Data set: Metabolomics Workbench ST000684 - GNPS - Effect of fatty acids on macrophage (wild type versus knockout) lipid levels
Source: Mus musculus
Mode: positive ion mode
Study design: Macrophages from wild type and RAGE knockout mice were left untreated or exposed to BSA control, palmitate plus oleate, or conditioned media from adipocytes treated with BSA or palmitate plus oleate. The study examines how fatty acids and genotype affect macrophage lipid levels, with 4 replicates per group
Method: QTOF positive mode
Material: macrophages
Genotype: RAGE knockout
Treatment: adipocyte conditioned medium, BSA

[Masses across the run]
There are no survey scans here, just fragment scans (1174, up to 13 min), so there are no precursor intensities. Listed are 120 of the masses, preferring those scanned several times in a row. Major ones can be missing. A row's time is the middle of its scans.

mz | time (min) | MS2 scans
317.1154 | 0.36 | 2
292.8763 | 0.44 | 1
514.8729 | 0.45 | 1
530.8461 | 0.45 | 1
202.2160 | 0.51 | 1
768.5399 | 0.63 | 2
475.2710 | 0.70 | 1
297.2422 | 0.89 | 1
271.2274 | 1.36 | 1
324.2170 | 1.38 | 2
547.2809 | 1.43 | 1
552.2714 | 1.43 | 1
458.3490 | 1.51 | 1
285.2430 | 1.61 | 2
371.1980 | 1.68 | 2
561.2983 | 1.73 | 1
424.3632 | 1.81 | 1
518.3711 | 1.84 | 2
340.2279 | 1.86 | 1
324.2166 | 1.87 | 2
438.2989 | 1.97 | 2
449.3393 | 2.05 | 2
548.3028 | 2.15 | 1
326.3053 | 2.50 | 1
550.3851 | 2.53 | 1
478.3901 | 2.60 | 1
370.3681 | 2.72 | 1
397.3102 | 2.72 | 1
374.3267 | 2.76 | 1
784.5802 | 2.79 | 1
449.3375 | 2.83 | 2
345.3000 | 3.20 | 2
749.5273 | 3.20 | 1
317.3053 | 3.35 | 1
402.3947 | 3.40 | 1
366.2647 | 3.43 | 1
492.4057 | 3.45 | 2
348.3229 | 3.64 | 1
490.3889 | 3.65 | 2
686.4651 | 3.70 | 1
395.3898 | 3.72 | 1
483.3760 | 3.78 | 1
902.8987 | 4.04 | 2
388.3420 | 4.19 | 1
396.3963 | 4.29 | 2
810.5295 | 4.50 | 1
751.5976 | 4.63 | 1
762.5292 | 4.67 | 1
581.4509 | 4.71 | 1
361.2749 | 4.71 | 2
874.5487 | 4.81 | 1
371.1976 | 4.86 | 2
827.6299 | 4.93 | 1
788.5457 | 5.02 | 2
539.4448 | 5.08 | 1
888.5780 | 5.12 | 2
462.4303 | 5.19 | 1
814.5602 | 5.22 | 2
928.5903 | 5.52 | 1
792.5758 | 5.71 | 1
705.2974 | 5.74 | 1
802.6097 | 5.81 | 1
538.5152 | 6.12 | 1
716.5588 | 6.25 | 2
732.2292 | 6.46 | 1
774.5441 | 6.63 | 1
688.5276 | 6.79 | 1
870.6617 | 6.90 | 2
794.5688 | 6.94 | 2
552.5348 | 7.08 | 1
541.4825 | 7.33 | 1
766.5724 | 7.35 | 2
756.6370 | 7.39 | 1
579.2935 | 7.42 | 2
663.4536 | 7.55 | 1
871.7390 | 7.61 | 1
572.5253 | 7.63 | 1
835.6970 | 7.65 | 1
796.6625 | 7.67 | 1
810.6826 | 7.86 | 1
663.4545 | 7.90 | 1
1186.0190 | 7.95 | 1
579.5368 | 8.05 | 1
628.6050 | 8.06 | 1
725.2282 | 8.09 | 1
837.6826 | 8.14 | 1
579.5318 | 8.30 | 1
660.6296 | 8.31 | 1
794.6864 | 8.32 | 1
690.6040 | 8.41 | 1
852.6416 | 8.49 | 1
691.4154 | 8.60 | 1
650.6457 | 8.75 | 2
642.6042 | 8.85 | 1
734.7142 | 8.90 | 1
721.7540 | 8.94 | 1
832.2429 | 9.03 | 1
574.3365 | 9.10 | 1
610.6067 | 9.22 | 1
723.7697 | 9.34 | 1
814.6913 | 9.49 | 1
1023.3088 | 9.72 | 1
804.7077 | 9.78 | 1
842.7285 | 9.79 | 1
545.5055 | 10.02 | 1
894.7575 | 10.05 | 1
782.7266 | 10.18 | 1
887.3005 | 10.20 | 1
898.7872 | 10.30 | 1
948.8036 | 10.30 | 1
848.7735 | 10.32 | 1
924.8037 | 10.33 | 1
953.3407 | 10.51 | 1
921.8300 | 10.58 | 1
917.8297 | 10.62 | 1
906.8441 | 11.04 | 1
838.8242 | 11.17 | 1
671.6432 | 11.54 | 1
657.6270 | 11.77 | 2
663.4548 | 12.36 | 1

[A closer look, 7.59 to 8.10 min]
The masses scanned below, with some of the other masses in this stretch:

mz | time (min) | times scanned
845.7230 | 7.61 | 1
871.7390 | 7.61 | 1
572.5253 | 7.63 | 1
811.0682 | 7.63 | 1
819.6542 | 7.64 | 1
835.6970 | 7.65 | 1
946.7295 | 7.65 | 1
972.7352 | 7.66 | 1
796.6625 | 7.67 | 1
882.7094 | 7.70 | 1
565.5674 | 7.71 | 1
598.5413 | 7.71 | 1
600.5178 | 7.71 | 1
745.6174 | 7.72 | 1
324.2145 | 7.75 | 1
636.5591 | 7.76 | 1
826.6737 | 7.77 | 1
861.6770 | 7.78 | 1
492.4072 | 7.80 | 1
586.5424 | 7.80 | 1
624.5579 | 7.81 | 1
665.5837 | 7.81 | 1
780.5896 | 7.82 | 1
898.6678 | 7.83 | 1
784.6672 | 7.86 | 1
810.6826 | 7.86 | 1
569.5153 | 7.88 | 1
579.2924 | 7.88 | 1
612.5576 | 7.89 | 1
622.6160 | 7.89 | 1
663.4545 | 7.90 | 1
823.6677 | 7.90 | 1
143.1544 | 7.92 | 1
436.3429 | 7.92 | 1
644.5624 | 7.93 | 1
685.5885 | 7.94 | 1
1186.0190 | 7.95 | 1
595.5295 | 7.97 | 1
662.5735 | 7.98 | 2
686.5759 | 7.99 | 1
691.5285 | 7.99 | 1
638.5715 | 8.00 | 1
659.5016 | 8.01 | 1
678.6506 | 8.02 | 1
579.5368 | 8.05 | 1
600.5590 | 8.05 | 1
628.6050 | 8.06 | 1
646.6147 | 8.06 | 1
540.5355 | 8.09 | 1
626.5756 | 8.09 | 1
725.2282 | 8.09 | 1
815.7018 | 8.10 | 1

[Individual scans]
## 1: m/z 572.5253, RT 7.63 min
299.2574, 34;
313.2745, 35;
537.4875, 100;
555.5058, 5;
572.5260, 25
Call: DG 15:0_16:0, C34H66O5, [M+NH4]+; diacylglycerol by its class-specific fragments. The spectrum gives chain length, not branching or attachment site.

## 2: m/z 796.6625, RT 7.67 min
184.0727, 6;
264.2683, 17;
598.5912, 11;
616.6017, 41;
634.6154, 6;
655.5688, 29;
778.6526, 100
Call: Ion C47H90NO8+, likely [M+H]+ of C47H89NO8; structure open. Estimated probability 1.00. Likely class: Sphingolipids.

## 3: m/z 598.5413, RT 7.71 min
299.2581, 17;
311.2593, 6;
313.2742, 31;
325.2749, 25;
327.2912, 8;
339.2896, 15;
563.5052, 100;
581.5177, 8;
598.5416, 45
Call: DG 33:1, C36H68O5, [M+NH4]+; diacylglycerol by its class-specific fragments.

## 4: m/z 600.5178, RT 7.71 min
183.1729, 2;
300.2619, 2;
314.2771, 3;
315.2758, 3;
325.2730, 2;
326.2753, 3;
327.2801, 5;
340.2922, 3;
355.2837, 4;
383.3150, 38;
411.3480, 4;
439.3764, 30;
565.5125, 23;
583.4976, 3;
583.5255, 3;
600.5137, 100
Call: Lipid: TG 32:0 (C35H66O6, [M+NH4]+).

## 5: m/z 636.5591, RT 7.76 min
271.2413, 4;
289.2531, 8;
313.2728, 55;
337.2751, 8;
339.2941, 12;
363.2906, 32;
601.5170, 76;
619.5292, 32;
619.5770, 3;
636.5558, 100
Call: DG 16:0_20:3, C39H70O5, [M+NH4]+; diacylglycerol by its class-specific fragments. Double-bond positions are not determined.

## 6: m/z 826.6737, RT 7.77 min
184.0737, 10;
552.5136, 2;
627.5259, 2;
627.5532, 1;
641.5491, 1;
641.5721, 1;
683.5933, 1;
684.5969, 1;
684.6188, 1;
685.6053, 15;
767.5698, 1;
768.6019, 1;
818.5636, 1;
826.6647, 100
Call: [M+H]+ of PC O-40:3, C48H92NO7P (rule-based lipid annotation). Only the total of carbons and double bonds is known.

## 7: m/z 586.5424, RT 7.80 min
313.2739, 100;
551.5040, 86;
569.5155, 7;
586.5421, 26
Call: diacylglycerol; DG 16:0_16:0; C35H68O5; [M+NH4]+.

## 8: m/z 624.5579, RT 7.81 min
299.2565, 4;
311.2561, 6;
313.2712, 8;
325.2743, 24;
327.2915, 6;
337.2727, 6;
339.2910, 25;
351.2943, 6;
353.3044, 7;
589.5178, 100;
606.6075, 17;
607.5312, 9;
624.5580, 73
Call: Fragments are those of a diacylglycerol. Mass fits DG 17:1_18:1, C38H70O5, as [M+NH4]+. Double-bond positions are not determined.

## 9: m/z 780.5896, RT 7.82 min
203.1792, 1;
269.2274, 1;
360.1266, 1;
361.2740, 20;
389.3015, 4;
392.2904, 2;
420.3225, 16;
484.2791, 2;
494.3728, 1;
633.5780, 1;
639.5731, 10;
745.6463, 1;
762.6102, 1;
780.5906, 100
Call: Ion C45H83NO7P+, likely [M+H]+ of C45H82NO7P; structure open. Estimated probability 0.98. Likely class: Glycerophospholipids.

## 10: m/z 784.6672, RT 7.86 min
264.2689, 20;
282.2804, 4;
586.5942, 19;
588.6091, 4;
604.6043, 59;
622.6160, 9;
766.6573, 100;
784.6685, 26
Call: Ion C46H90NO8+, likely [M+H]+ of C46H89NO8; structure open. Estimated probability 1.00. Likely class: Sphingolipids.

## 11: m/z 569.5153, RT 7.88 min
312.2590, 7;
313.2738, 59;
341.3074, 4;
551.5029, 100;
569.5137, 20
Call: Comes out with scan 7, and together they fit one molecule, C35H68O5, as [M+NH4]+ there and [M+H]+ here. That would make the ion C35H69O5+.

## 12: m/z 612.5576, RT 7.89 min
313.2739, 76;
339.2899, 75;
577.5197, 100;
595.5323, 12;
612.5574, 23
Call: The fragments point to diacylglycerol: DG 16:0_18:1, C37H70O5, [M+NH4]+.

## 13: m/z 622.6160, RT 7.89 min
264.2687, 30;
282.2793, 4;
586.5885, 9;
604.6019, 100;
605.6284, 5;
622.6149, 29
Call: ceramide; Cer 18:1;O2/22:0; C40H79NO3; [M+H]+.

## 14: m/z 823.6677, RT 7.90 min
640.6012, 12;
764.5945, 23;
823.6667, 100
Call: Lipid SM 41:1;O2 (C46H93N2O6P, [M+Na]+); chains and positions are not fixed. Estimated probability 0.95.

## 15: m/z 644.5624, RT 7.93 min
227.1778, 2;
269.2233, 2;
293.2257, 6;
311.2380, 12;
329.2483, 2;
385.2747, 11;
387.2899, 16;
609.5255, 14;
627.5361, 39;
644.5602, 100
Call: Neutral losses: NH3 to 627.5361, H2O + NH3 to 609.5255. Ion formula probably C41H74NO4+.

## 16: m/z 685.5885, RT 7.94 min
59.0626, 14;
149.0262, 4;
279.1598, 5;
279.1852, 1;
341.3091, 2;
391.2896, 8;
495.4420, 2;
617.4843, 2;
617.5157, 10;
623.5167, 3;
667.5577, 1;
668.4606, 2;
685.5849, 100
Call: Ion formula probably C43H77N2O4+. Another ion of the same compound would help confirm this.

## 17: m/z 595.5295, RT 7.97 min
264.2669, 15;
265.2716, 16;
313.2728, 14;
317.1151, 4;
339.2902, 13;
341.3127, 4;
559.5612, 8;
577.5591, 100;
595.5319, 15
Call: The ion is C37H71O5+. Some main peaks are unassigned, so the spectrum may be mixed.

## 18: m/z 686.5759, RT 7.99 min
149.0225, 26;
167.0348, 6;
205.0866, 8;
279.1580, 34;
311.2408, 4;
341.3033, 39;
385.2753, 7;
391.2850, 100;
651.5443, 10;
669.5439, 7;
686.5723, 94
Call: Ion C43H76NO5+, likely [M+NH4]+ of C43H72O5; structure open. Estimated probability 0.92. Likely class: Glycerolipids.

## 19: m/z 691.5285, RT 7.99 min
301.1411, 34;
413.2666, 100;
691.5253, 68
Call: Ion formula probably C43H72NaO5+.

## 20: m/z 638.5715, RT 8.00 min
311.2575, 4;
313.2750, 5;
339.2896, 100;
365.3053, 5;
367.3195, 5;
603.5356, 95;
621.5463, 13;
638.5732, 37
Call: Level 3: DG 18:1_18:1 | C39H72O5 | [M+NH4]+.

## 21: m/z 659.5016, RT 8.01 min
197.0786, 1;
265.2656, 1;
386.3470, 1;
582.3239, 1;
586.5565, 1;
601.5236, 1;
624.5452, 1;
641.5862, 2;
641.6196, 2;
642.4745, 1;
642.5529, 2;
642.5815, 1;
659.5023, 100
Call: Elutes with scan 20, and together they fit one molecule, C39H72O5, as [M+NH4]+ there and [M+K]+ here. That would make the ion C39H72KO5+.

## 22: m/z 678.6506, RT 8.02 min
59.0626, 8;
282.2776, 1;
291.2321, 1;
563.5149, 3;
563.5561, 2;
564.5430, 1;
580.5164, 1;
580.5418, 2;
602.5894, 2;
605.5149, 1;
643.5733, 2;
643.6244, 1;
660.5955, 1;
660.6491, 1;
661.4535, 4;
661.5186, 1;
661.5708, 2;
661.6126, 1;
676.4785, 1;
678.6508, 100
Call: Likely inorganic or metal-containing ion. Estimated probability 0.65.

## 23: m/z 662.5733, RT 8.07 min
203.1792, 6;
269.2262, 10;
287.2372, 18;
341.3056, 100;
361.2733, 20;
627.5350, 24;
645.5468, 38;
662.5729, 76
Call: [M+NH4]+ of DG 18:0_20:4, C41H72O5 (rule-based lipid annotation).

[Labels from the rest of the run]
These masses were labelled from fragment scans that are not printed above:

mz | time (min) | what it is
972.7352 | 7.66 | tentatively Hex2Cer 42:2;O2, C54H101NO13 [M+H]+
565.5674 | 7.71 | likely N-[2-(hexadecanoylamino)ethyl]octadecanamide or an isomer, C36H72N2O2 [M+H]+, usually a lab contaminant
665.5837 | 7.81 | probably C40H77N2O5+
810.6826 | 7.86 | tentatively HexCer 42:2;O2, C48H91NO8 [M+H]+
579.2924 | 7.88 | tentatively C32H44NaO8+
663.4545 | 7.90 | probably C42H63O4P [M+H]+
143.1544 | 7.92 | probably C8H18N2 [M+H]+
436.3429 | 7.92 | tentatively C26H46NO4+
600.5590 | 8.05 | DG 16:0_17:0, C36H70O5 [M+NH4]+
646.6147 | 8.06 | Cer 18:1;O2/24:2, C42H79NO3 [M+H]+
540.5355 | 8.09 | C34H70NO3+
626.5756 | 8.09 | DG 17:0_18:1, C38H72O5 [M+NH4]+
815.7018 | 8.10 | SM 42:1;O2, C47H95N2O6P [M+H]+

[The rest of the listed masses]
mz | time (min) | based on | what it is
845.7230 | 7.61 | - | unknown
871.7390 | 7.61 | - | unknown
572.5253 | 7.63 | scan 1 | DG 15:0_16:0, C34H66O5 [M+NH4]+
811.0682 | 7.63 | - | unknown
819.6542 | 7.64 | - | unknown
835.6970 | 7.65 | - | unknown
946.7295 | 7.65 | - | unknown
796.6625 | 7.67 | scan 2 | probably C47H89NO8 [M+H]+
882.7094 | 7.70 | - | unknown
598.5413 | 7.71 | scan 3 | DG 33:1, C36H68O5 [M+NH4]+
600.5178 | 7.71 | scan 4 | TG 32:0, C35H66O6 [M+NH4]+
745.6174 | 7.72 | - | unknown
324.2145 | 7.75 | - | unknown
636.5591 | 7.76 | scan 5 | DG 16:0_20:3, C39H70O5 [M+NH4]+
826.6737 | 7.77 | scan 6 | PC O-40:3, C48H92NO7P [M+H]+
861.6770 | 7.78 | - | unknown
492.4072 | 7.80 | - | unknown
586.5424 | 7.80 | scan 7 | DG 16:0_16:0, C35H68O5 [M+NH4]+
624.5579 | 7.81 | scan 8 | DG 17:1_18:1, C38H70O5 [M+NH4]+
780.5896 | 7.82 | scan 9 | probably C45H82NO7P [M+H]+
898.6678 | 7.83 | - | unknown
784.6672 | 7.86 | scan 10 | probably C46H89NO8 [M+H]+
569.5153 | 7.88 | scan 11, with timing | probably [M+H]+ of the molecule that gives 586.5424 (DG 16:0_16:0)
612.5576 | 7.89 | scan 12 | DG 16:0_18:1, C37H70O5 [M+NH4]+
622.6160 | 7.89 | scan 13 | Cer 18:1;O2/22:0, C40H79NO3 [M+H]+
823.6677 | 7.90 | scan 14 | SM 41:1;O2, C46H93N2O6P [M+Na]+
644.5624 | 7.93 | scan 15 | tentatively C41H74NO4+
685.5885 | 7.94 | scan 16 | tentatively C43H77N2O4+
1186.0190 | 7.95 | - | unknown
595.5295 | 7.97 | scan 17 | probably C37H71O5+ (the spectrum may be mixed)
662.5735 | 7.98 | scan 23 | DG 18:0_20:4, C41H72O5 [M+NH4]+
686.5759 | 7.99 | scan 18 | probably C43H72O5 [M+NH4]+
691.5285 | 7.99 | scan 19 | tentatively C43H72NaO5+
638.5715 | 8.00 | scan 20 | DG 18:1_18:1, C39H72O5 [M+NH4]+
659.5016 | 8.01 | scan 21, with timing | probably [M+K]+ of the molecule that gives 638.5715 (DG 18:1_18:1)
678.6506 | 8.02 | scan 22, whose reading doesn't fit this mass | unknown
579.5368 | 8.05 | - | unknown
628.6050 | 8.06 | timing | probably [M+H-H2O]+ of the molecule that gives 646.6147 (Cer 18:1;O2/24:2)
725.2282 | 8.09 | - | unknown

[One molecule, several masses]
- At 7.80 min, 2 masses probably come from one molecule, DG 16:0_16:0 (C35H68O5): 586.5424 [M+NH4]+ and 569.5153 [M+H]+.
- At 8.00 min, 2 masses probably come from one molecule, DG 18:1_18:1 (C39H72O5): 638.5715 [M+NH4]+ and 659.5016 [M+K]+.
- At 8.06 min, 2 masses probably come from one molecule, Cer 18:1;O2/24:2 (C42H79NO3): 646.6147 [M+H]+ and 628.6050 [M+H-H2O]+.